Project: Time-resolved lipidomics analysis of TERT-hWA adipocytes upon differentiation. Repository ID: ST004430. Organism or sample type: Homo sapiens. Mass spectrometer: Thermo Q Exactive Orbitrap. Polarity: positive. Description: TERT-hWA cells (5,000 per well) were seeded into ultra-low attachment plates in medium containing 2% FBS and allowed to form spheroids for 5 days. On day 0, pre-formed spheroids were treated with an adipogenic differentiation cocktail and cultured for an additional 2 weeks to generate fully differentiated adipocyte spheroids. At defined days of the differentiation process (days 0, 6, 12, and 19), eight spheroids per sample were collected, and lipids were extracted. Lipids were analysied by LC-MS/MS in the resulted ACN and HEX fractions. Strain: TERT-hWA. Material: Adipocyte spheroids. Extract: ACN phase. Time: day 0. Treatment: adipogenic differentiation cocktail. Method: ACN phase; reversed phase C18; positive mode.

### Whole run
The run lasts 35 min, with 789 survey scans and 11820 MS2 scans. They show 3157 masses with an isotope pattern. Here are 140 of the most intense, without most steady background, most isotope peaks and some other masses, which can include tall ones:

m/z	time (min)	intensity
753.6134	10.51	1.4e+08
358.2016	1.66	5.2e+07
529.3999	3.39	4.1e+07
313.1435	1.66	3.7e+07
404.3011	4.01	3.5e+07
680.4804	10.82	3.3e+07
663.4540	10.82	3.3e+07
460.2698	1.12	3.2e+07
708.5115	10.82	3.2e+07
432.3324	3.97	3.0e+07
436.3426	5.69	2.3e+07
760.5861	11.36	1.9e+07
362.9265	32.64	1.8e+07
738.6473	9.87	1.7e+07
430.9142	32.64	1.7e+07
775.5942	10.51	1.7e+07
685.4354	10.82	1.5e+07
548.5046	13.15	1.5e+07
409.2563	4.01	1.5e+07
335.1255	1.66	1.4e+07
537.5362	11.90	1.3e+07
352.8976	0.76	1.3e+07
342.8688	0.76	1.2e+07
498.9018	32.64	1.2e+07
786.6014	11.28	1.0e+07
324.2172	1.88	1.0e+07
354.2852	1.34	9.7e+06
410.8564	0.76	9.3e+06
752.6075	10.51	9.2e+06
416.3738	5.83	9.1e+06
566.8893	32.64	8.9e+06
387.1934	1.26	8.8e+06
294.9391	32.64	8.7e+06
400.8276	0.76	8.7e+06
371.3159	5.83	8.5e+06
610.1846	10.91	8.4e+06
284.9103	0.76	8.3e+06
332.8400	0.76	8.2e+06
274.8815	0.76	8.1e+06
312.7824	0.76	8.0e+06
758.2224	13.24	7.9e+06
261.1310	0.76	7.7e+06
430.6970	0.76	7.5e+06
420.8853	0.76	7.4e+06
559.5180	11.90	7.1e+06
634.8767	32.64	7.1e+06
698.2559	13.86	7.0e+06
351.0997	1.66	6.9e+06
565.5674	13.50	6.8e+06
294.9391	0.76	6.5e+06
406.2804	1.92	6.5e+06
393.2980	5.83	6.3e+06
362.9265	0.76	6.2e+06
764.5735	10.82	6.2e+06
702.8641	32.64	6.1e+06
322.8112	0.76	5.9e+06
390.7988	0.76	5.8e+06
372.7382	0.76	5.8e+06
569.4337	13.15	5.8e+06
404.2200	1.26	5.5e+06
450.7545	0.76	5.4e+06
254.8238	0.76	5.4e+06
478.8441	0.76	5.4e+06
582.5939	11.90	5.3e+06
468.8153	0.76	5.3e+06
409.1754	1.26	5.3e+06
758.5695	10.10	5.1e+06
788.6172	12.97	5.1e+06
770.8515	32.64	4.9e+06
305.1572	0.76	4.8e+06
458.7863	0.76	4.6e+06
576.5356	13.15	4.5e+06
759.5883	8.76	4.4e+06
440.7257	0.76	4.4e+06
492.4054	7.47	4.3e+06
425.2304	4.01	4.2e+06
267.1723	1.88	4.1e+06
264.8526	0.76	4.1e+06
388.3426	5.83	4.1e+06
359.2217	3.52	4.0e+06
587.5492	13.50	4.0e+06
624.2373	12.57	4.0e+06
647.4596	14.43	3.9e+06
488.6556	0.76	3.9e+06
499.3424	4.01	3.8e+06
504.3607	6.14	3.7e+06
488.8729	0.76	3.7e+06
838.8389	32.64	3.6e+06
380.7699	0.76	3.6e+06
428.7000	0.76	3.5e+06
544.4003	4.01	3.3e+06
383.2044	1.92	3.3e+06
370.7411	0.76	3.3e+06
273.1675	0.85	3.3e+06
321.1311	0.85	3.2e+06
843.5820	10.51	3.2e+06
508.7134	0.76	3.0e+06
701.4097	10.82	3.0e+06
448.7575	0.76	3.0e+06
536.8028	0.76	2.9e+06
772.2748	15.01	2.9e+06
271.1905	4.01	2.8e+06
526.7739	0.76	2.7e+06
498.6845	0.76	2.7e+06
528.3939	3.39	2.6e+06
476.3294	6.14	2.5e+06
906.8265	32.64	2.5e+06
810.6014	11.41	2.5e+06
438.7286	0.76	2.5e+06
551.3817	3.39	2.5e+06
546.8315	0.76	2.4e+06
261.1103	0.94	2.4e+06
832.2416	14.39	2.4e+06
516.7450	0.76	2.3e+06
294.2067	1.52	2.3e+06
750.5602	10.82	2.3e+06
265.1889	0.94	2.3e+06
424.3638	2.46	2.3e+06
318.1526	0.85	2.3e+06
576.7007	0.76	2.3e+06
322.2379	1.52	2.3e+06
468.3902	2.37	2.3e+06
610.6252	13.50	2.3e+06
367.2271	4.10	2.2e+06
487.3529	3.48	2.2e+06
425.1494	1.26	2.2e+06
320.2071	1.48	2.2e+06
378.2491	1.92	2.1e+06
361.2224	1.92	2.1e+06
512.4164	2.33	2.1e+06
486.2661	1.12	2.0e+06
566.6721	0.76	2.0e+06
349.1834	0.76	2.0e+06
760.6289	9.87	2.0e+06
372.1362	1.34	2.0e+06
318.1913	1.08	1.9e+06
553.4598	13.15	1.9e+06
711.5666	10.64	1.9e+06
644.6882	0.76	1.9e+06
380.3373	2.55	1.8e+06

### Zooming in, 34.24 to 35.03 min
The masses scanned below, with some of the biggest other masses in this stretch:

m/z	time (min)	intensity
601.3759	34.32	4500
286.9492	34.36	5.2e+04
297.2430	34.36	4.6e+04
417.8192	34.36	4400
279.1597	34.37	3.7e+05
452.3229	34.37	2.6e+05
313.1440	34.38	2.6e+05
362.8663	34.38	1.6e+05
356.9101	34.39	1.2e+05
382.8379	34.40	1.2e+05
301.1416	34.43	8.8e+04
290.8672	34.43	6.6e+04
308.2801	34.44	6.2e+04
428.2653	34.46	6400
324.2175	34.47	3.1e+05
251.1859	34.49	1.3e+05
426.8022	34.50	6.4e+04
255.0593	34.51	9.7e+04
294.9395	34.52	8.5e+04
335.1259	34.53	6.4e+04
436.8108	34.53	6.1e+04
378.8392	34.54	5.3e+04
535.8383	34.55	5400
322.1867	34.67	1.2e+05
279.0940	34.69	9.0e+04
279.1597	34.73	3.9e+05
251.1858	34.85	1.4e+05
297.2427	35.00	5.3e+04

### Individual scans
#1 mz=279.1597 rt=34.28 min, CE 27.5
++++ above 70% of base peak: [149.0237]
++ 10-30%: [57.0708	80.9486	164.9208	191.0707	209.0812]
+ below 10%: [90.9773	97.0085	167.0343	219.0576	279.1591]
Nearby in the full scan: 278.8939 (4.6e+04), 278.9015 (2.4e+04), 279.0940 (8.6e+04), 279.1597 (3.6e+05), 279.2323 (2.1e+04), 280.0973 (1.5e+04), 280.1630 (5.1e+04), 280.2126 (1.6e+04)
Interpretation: Likely formula C16H22O4 ([M+H]+, ion C16H23O4+). (p = 0.94). Class: Benzene and substituted derivatives.
Ranked candidates for C16H22O4 [M+H]+: 2-O-pentan-2-yl 1-O-propyl benzene-1,2-dicarboxylate, CCCOC(=O)c1ccccc1C(=O)OC(C)CCC: 0.05; Dibutyl phthalate, CCCCOC(=O)c1ccccc1C(=O)OCCCC: 0.04; Diisobutyl phthalate, CC(C)COC(=O)c1ccccc1C(=O)OCC(C)C: 0.03; not listed: 0.88
Annotated peaks: 57.0708 = C4H9+; 149.0237 = C8H5O3+; 167.0343 = C8H7O4+; 191.0707 = C11H11O3+ (C5H12O lost); 209.0812 = C11H13O4+ (C5H10 lost); 279.1591 = C16H23O4+ (precursor)

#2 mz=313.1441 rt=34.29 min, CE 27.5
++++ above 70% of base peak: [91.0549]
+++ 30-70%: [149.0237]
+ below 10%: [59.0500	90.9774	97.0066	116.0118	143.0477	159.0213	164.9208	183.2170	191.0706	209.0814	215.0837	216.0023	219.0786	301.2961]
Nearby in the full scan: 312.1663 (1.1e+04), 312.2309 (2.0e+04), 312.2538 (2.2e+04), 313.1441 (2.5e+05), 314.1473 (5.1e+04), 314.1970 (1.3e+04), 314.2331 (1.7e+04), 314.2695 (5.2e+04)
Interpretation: Likely Benzyl butyl phthalate, CCCCOC(=O)c1ccccc1C(=O)OCc1ccccc1 or a close isomer (C19H20O4, [M+H]+). (p = 0.82). Class: Benzene and substituted derivatives.
Annotated peaks: 91.0549 = C7H7+; 149.0237 = C8H5O3+; 191.0706 = C11H11O3+; 209.0814 = C11H13O4+

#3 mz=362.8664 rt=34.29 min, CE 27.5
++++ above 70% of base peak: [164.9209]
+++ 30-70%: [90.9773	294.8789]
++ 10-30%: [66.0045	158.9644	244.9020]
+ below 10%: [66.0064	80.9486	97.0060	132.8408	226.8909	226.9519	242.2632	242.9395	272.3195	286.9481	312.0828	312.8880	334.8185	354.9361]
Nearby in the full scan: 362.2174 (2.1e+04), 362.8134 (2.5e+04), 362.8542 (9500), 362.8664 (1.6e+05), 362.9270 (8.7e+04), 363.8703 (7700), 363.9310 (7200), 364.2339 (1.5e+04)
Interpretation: Likely inorganic or metal-containing ion. (p = 0.80)

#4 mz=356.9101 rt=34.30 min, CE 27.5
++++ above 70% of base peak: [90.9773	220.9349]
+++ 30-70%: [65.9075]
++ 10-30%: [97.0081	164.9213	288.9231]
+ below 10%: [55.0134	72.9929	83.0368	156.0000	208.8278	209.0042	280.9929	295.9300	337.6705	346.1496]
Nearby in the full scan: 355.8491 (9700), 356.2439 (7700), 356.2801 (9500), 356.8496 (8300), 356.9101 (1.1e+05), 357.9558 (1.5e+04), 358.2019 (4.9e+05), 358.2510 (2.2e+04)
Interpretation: Likely inorganic or metal-containing ion. (p = 0.80)

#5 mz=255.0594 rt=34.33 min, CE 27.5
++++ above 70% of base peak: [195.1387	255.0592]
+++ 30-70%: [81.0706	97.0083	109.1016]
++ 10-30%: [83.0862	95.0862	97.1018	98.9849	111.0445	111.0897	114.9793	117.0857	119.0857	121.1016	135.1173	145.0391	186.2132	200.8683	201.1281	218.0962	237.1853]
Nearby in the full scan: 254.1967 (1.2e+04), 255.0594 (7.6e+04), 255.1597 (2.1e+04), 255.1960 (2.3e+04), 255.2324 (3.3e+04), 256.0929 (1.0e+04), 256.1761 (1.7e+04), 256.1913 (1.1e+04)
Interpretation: Unassigned. The spectrum may be mixed.

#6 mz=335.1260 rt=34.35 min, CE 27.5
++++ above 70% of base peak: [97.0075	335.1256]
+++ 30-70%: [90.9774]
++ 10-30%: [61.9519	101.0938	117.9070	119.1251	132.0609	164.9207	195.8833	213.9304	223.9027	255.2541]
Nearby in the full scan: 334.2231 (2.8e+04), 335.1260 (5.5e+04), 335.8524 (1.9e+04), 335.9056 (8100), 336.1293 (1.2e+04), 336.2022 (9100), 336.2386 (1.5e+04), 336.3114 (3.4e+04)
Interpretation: Ion formula C19H20NaO4+; adduct and structure open. This ion alone may not settle the call. Much of the strong signal is not assigned to this ion.

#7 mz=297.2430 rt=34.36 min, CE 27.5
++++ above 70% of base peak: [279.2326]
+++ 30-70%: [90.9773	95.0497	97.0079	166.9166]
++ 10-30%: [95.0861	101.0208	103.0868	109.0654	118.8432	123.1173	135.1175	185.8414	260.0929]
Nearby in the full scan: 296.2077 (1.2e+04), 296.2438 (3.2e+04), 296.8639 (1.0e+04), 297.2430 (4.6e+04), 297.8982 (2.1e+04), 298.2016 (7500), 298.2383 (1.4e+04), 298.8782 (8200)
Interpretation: A weak lead: FA 18:2;O, C18H32O3, [M+H]+. The spectrum may be mixed.

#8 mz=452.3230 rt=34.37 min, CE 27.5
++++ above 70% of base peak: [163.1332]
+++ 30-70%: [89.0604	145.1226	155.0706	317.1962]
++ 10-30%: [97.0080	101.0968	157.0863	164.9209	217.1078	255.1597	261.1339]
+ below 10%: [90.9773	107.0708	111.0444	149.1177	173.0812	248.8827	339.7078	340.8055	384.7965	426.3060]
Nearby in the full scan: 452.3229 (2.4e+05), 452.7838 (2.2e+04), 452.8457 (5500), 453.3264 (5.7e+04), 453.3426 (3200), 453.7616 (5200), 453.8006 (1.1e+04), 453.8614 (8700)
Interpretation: [M+NH4]+ of C22H42O8; best candidate, uncertain: Bis[2-(2-butoxyethoxy)ethyl] hexandioate, CCCCOCCOCCOC(=O)CCCCC(=O)OCCOCCOCCCC. (p = 0.68).
Ranked candidates for C22H42O8 [M+NH4]+: Bis[2-(2-butoxyethoxy)ethyl] hexandioate, CCCCOCCOCCOC(=O)CCCCC(=O)OCCOCCOCCCC: 0.68; not listed: 0.32
Annotated peaks: 89.0604 = C4H9O2+; 101.0968 = C6H13O+; 107.0708 = C4H11O3+; 111.0444 = C6H7O2+; 145.1226 = C8H17O2+; 149.1177 = C7H17O3+; 155.0706 = C8H11O3+; 157.0863 = C8H13O3+; 163.1332 = C8H19O3+; 173.0812 = C8H13O4+; 217.1078 = C10H17O5+; 426.3060 = C20H44NO8+ (C2H2 lost)

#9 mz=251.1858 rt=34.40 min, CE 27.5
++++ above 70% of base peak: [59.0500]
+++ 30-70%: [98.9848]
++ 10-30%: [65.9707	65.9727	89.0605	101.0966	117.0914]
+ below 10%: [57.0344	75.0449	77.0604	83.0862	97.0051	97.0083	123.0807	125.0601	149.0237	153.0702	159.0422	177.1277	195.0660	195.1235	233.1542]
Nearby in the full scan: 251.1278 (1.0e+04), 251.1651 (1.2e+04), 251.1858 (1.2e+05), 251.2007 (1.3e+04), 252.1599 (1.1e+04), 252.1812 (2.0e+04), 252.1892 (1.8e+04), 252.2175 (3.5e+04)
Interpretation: Likely formula C12H26O5 ([M+H]+, ion C12H27O5+). (p = 0.95).
Ranked candidates for C12H26O5 [M+H]+: Tetrapropylene glycol, CC(O)COC(C)COC(C)COC(C)CO: 0.31; 1-[2-[2-(2-hydroxypropoxy)propoxy]propoxy]propan-2-ol, CC(O)COCC(C)OCC(C)OCC(C)O: 0.06; 3-[3-[3-(3-hydroxypropoxy)propoxy]propoxy]propan-1-ol, OCCCOCCCOCCCOCCCO: 0.05; CC(O)COC(C)COCC(C)OCC(C)O: 0.03; not listed: 0.55
Annotated peaks: 57.0344 = C3H5O+; 59.0500 = C3H7O+; 83.0862 = C6H11+; 89.0605 = C4H9O2+; 101.0966 = C6H13O+; 117.0914 = C6H13O2+; 123.0807 = C8H11O+

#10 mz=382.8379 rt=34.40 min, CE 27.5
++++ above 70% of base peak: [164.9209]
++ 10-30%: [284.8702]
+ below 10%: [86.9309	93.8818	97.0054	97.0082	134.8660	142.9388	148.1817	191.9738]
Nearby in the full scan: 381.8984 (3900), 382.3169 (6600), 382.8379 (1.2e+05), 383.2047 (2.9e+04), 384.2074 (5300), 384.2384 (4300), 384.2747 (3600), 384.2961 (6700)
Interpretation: Likely inorganic or metal-containing ion. (p = 0.80)

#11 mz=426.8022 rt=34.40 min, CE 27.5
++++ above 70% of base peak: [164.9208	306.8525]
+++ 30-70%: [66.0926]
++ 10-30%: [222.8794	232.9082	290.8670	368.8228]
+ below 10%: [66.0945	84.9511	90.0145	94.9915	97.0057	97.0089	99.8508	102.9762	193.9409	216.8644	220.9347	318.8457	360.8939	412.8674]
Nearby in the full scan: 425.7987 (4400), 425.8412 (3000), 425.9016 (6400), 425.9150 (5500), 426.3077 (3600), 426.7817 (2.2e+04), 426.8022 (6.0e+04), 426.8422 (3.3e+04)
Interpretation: Likely inorganic or metal-containing ion. (p = 0.80) The spectrum may be mixed.

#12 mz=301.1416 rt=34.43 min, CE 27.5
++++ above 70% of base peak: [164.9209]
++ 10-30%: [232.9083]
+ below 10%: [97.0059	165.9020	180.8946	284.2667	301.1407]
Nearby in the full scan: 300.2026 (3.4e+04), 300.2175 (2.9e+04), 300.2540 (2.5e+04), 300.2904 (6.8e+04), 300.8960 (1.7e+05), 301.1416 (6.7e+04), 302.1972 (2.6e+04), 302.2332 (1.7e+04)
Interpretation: Ion formula C16H22NaO4+; adduct and structure open. This ion alone may not settle the call. Much of the strong signal is not assigned to this ion. The spectrum may be mixed.

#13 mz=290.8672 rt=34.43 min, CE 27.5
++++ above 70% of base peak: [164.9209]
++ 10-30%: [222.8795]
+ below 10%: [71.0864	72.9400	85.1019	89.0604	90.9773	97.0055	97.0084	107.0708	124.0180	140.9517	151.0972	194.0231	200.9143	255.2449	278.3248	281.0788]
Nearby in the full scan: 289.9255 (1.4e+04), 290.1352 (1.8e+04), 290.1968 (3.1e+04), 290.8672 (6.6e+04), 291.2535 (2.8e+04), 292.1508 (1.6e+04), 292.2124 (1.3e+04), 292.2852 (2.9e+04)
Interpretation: Likely inorganic or metal-containing ion. (p = 0.80)

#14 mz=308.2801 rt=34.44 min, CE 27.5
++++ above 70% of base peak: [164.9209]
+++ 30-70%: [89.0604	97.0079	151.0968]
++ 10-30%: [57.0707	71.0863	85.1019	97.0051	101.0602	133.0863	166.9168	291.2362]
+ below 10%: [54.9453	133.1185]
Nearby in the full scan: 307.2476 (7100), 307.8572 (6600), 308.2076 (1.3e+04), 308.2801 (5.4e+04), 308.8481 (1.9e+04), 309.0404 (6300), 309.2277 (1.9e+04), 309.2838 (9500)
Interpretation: Likely formula C16H34O4 ([M+NH4]+, ion C16H38NO4+). (p = 0.84). Class: Organooxygen compounds.
Ranked candidates for C16H34O4 [M+NH4]+: 2-[2-(2-decoxyethoxy)ethoxy]ethanol, CCCCCCCCCCOCCOCCOCCO: 0.21; 2-[2-(2-decan-2-yloxyethoxy)ethoxy]ethanol, CCCCCCCCC(C)OCCOCCOCCO: 0.16; 2-[2-[2-(3-methylnonoxy)ethoxy]ethoxy]ethanol, CCCCCCC(C)CCOCCOCCOCCO: 0.03; 2-[2-(2-decan-3-yloxyethoxy)ethoxy]ethanol, CCCCCCCC(CC)OCCOCCOCCO: 0.03; not listed: 0.57
Annotated peaks: 57.0707 = C4H9+; 71.0863 = C5H11+; 85.1019 = C6H13+; 101.0602 = C5H9O2+; 151.0968 = C6H15O4+

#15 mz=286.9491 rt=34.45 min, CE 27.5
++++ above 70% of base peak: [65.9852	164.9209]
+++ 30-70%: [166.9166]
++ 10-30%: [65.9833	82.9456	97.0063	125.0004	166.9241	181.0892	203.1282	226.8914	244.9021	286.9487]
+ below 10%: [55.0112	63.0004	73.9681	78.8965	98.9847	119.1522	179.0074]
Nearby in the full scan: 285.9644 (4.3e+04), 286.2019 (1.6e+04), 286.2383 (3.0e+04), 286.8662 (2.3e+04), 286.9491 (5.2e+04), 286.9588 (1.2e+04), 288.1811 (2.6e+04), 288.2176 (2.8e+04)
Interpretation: Likely inorganic or metal-containing ion. (p = 0.80) The spectrum may be mixed.

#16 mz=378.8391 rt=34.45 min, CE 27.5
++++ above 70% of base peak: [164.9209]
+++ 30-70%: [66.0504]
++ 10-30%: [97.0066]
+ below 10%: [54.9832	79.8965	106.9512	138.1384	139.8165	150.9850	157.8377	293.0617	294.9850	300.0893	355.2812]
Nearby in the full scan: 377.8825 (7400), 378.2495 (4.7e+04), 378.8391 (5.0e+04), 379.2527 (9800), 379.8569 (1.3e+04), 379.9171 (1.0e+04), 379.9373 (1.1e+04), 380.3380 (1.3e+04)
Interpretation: Likely inorganic or metal-containing ion. This scan alone may not settle the call. (p = 0.78)

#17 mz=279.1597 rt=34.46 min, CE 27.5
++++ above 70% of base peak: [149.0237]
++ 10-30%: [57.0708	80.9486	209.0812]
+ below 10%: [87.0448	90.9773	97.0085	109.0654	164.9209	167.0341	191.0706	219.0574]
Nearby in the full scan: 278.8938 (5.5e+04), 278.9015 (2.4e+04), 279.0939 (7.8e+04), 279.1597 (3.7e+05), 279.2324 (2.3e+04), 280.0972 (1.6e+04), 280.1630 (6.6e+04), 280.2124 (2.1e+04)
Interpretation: Likely formula C16H22O4 ([M+H]+, ion C16H23O4+). (p = 0.94). Class: Benzene and substituted derivatives.
Ranked candidates for C16H22O4 [M+H]+: 2-O-pentan-2-yl 1-O-propyl benzene-1,2-dicarboxylate, CCCOC(=O)c1ccccc1C(=O)OC(C)CCC: 0.06; Dibutyl phthalate, CCCCOC(=O)c1ccccc1C(=O)OCCCC: 0.04; Diisobutyl phthalate, CC(C)COC(=O)c1ccccc1C(=O)OCC(C)C: 0.03; not listed: 0.87
Annotated peaks: 57.0708 = C4H9+; 149.0237 = C8H5O3+; 167.0341 = C8H7O4+; 191.0706 = C11H11O3+ (C5H12O lost); 209.0812 = C11H13O4+ (C5H10 lost)

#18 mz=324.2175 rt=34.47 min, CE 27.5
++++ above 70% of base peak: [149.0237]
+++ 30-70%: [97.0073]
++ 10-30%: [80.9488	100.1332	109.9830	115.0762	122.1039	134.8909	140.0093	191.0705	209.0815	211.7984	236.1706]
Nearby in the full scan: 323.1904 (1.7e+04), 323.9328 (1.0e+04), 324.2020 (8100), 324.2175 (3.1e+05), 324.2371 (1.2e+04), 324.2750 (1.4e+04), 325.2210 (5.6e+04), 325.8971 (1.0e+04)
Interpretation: Tentative composition C18H30NO4+.

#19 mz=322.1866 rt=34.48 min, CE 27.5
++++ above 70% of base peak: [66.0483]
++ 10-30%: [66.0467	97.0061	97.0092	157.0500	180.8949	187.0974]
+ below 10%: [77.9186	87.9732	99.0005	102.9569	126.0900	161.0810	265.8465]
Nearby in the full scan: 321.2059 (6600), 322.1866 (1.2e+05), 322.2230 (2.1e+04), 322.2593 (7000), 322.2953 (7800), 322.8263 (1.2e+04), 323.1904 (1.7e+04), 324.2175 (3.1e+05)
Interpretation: Low-mass fragments fit 161.0810 C7H13O4+.

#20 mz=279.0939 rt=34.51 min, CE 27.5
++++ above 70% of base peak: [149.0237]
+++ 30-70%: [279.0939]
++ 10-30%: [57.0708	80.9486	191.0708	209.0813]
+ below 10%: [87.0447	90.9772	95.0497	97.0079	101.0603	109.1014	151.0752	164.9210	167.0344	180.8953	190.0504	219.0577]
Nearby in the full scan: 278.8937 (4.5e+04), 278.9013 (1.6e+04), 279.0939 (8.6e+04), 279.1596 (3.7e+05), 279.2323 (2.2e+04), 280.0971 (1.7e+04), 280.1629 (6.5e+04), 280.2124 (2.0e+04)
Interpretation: Tentative composition C18H16OP+. Much of the strong signal is not assigned to this ion. The spectrum may be mixed.

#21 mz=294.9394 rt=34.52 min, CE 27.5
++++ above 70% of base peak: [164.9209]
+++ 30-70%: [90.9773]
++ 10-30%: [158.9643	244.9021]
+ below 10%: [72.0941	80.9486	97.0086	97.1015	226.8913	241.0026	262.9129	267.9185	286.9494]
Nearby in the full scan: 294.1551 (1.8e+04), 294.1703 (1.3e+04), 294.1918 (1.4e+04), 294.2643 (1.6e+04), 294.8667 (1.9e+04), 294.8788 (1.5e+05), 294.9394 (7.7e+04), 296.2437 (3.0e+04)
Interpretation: Likely salt cluster ion. This scan alone may not settle the call. (p = 0.78) The spectrum may be mixed.

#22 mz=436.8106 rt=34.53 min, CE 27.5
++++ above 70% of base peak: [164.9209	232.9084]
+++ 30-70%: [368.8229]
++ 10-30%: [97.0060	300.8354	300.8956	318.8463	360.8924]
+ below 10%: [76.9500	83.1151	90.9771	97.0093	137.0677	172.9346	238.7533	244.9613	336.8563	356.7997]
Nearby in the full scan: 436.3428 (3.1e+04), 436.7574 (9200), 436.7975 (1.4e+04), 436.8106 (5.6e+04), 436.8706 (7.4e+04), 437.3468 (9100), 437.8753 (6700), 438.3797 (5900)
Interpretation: Likely inorganic or metal-containing ion. (p = 0.80) The spectrum may be mixed.

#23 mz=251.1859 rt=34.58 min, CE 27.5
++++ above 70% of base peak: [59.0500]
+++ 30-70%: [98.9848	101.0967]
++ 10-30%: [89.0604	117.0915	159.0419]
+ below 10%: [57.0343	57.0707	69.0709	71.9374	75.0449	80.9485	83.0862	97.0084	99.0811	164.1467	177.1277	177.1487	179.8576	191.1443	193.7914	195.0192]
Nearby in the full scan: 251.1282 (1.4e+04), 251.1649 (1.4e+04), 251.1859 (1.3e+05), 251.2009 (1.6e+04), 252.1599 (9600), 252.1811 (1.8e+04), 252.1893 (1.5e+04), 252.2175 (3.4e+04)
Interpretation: Likely formula C12H26O5 ([M+H]+, ion C12H27O5+). (p = 0.96). Class: Organooxygen compounds.
Ranked candidates for C12H26O5 [M+H]+: Tetrapropylene glycol, CC(O)COC(C)COC(C)COC(C)CO: 0.31; 1-[2-[2-(2-hydroxypropoxy)propoxy]propoxy]propan-2-ol, CC(O)COCC(C)OCC(C)OCC(C)O: 0.06; 3-[3-[3-(3-hydroxypropoxy)propoxy]propoxy]propan-1-ol, OCCCOCCCOCCCOCCCO: 0.05; CC(O)COC(C)COCC(C)OCC(C)O: 0.03; not listed: 0.55
Annotated peaks: 57.0343 = C3H5O+; 57.0707 = C4H9+; 59.0500 = C3H7O+; 83.0862 = C6H11+; 89.0604 = C4H9O2+; 101.0967 = C6H13O+; 117.0915 = C6H13O2+

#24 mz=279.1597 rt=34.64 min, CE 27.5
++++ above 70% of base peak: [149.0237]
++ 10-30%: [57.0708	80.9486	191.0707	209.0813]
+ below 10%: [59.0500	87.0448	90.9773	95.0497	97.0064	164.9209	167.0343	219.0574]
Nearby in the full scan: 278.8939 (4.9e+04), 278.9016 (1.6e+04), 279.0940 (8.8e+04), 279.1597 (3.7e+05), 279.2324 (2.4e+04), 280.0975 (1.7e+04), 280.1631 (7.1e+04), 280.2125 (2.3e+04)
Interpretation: Likely formula C16H22O4 ([M+H]+, ion C16H23O4+). (p = 0.94). Class: Benzene and substituted derivatives.
Ranked candidates for C16H22O4 [M+H]+: 2-O-pentan-2-yl 1-O-propyl benzene-1,2-dicarboxylate, CCCOC(=O)c1ccccc1C(=O)OC(C)CCC: 0.05; Dibutyl phthalate, CCCCOC(=O)c1ccccc1C(=O)OCCCC: 0.04; Diisobutyl phthalate, CC(C)COC(=O)c1ccccc1C(=O)OCC(C)C: 0.03; not listed: 0.88
Annotated peaks: 57.0708 = C4H9+; 149.0237 = C8H5O3+; 167.0343 = C8H7O4+; 191.0707 = C11H11O3+ (C5H12O lost); 209.0813 = C11H13O4+ (C5H10 lost)

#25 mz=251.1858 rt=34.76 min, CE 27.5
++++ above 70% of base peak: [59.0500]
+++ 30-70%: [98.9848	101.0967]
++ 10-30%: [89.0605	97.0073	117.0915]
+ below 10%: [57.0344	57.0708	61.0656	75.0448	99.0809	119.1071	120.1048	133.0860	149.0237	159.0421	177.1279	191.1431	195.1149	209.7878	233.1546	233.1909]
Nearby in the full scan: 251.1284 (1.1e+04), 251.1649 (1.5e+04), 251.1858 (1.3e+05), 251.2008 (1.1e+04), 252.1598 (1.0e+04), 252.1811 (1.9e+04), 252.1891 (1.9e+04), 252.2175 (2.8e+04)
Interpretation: Likely formula C12H26O5 ([M+H]+, ion C12H27O5+). (p = 0.96). Class: Organooxygen compounds.
Ranked candidates for C12H26O5 [M+H]+: Tetrapropylene glycol, CC(O)COC(C)COC(C)COC(C)CO: 0.31; 1-[2-[2-(2-hydroxypropoxy)propoxy]propoxy]propan-2-ol, CC(O)COCC(C)OCC(C)OCC(C)O: 0.06; 3-[3-[3-(3-hydroxypropoxy)propoxy]propoxy]propan-1-ol, OCCCOCCCOCCCOCCCO: 0.05; CC(O)COC(C)COCC(C)OCC(C)O: 0.03; not listed: 0.55
Annotated peaks: 57.0344 = C3H5O+; 57.0708 = C4H9+; 59.0500 = C3H7O+; 61.0656 = C3H9O+; 89.0605 = C4H9O2+; 101.0967 = C6H13O+; 117.0915 = C6H13O2+

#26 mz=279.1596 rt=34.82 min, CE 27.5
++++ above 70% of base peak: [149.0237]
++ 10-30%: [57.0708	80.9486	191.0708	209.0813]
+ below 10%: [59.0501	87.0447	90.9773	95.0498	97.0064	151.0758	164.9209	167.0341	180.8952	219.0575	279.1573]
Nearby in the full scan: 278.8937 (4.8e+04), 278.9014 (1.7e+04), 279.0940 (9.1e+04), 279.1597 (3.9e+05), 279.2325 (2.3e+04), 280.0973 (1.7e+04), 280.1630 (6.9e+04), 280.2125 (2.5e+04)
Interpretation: Likely formula C16H22O4 ([M+H]+, ion C16H23O4+). (p = 0.94).
Ranked candidates for C16H22O4 [M+H]+: 2-O-pentan-2-yl 1-O-propyl benzene-1,2-dicarboxylate, CCCOC(=O)c1ccccc1C(=O)OC(C)CCC: 0.05; Dibutyl phthalate, CCCCOC(=O)c1ccccc1C(=O)OCCCC: 0.04; Diisobutyl phthalate, CC(C)COC(=O)c1ccccc1C(=O)OCC(C)C: 0.03; not listed: 0.88
Annotated peaks: 57.0708 = C4H9+; 149.0237 = C8H5O3+; 167.0341 = C8H7O4+; 191.0708 = C11H11O3+ (C5H12O lost); 209.0813 = C11H13O4+ (C5H10 lost); 279.1573 = C16H23O4+ (precursor)

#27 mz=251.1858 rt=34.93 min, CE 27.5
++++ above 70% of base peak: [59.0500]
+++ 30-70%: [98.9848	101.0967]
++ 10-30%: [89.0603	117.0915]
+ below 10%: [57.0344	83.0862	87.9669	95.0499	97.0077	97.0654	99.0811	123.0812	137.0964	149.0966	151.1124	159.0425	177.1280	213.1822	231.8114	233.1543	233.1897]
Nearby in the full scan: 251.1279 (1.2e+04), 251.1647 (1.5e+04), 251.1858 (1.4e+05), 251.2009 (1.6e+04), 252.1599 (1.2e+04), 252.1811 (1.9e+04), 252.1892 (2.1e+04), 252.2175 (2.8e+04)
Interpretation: Likely formula C12H26O5 ([M+H]+, ion C12H27O5+). (p = 0.96). Class: Organooxygen compounds.
Ranked candidates for C12H26O5 [M+H]+: Tetrapropylene glycol, CC(O)COC(C)COC(C)COC(C)CO: 0.31; 1-[2-[2-(2-hydroxypropoxy)propoxy]propoxy]propan-2-ol, CC(O)COCC(C)OCC(C)OCC(C)O: 0.06; 3-[3-[3-(3-hydroxypropoxy)propoxy]propoxy]propan-1-ol, OCCCOCCCOCCCOCCCO: 0.05; CC(O)COC(C)COCC(C)OCC(C)O: 0.03; not listed: 0.55
Annotated peaks: 57.0344 = C3H5O+; 59.0500 = C3H7O+; 83.0862 = C6H11+; 89.0603 = C4H9O2+; 95.0499 = C6H7O+; 101.0967 = C6H13O+; 117.0915 = C6H13O2+; 123.0812 = C8H11O+; 137.0964 = C9H13O+

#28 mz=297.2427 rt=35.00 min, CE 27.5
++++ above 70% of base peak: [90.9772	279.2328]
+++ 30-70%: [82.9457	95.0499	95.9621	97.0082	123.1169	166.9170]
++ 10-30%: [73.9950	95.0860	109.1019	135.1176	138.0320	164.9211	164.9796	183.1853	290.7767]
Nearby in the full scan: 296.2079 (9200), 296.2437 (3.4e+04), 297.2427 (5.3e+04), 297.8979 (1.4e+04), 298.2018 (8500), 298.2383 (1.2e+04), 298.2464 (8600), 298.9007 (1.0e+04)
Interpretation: A weak lead: FA 18:2;O, C18H32O3, [M+H]+. Much of the strong signal is not assigned to this ion.

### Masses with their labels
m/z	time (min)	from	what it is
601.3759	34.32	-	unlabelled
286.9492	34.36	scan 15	probably an inorganic or metal-containing ion
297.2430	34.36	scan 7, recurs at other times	tentatively FA 18:2;O, C18H32O3 [M+H]+ (the spectrum may be mixed) (perhaps background, or a peak's tail)
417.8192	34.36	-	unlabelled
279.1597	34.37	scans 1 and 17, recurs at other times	probably C16H22O4 [M+H]+ (perhaps background, or a peak's tail)
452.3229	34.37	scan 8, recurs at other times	tentatively Bis[2-(2-butoxyethoxy)ethyl] hexandioate, C22H42O8 [M+NH4]+, usually a lab contaminant (perhaps background, or a peak's tail)
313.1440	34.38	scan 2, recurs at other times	likely Benzyl butyl phthalate or an isomer, C19H20O4 [M+H]+, usually a lab contaminant (perhaps background, or a peak's tail)
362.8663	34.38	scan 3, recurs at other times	probably an inorganic or metal-containing ion (perhaps background, or a peak's tail)
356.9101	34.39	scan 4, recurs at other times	probably an inorganic or metal-containing ion (perhaps background, or a peak's tail)
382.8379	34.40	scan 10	probably an inorganic or metal-containing ion
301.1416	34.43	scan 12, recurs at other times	probably C16H22NaO4+ (the spectrum may be mixed) (perhaps background, or a peak's tail)
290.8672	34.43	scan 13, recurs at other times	probably an inorganic or metal-containing ion (perhaps background, or a peak's tail)
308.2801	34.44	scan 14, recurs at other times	probably C16H34O4 [M+NH4]+ (perhaps background, or a peak's tail)
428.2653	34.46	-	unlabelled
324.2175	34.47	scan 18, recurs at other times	tentatively C18H30NO4+ (perhaps background, or a peak's tail)
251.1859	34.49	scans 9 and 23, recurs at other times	probably C12H26O5 [M+H]+ (perhaps background, or a peak's tail)
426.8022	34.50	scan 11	probably an inorganic or metal-containing ion
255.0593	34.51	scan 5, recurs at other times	unlabelled (perhaps background, or a peak's tail)
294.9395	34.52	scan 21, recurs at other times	probably a salt cluster ion (perhaps background, or a peak's tail)
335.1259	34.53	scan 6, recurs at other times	probably C19H20NaO4+ (the spectrum may be mixed) (perhaps background, or a peak's tail)
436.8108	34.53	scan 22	probably an inorganic or metal-containing ion
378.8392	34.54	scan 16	probably an inorganic or metal-containing ion
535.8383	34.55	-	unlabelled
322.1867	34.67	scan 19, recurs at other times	unlabelled (perhaps background, or a peak's tail)
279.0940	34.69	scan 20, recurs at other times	tentatively C18H16OP+ (the spectrum may be mixed) (perhaps background, or a peak's tail)
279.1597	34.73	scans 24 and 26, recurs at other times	probably C16H22O4 [M+H]+ (perhaps background, or a peak's tail)
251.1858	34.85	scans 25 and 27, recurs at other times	probably C12H26O5 [M+H]+ (perhaps background, or a peak's tail)
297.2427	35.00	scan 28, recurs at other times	tentatively FA 18:2;O, C18H32O3 [M+H]+ (the spectrum may be mixed) (perhaps background, or a peak's tail)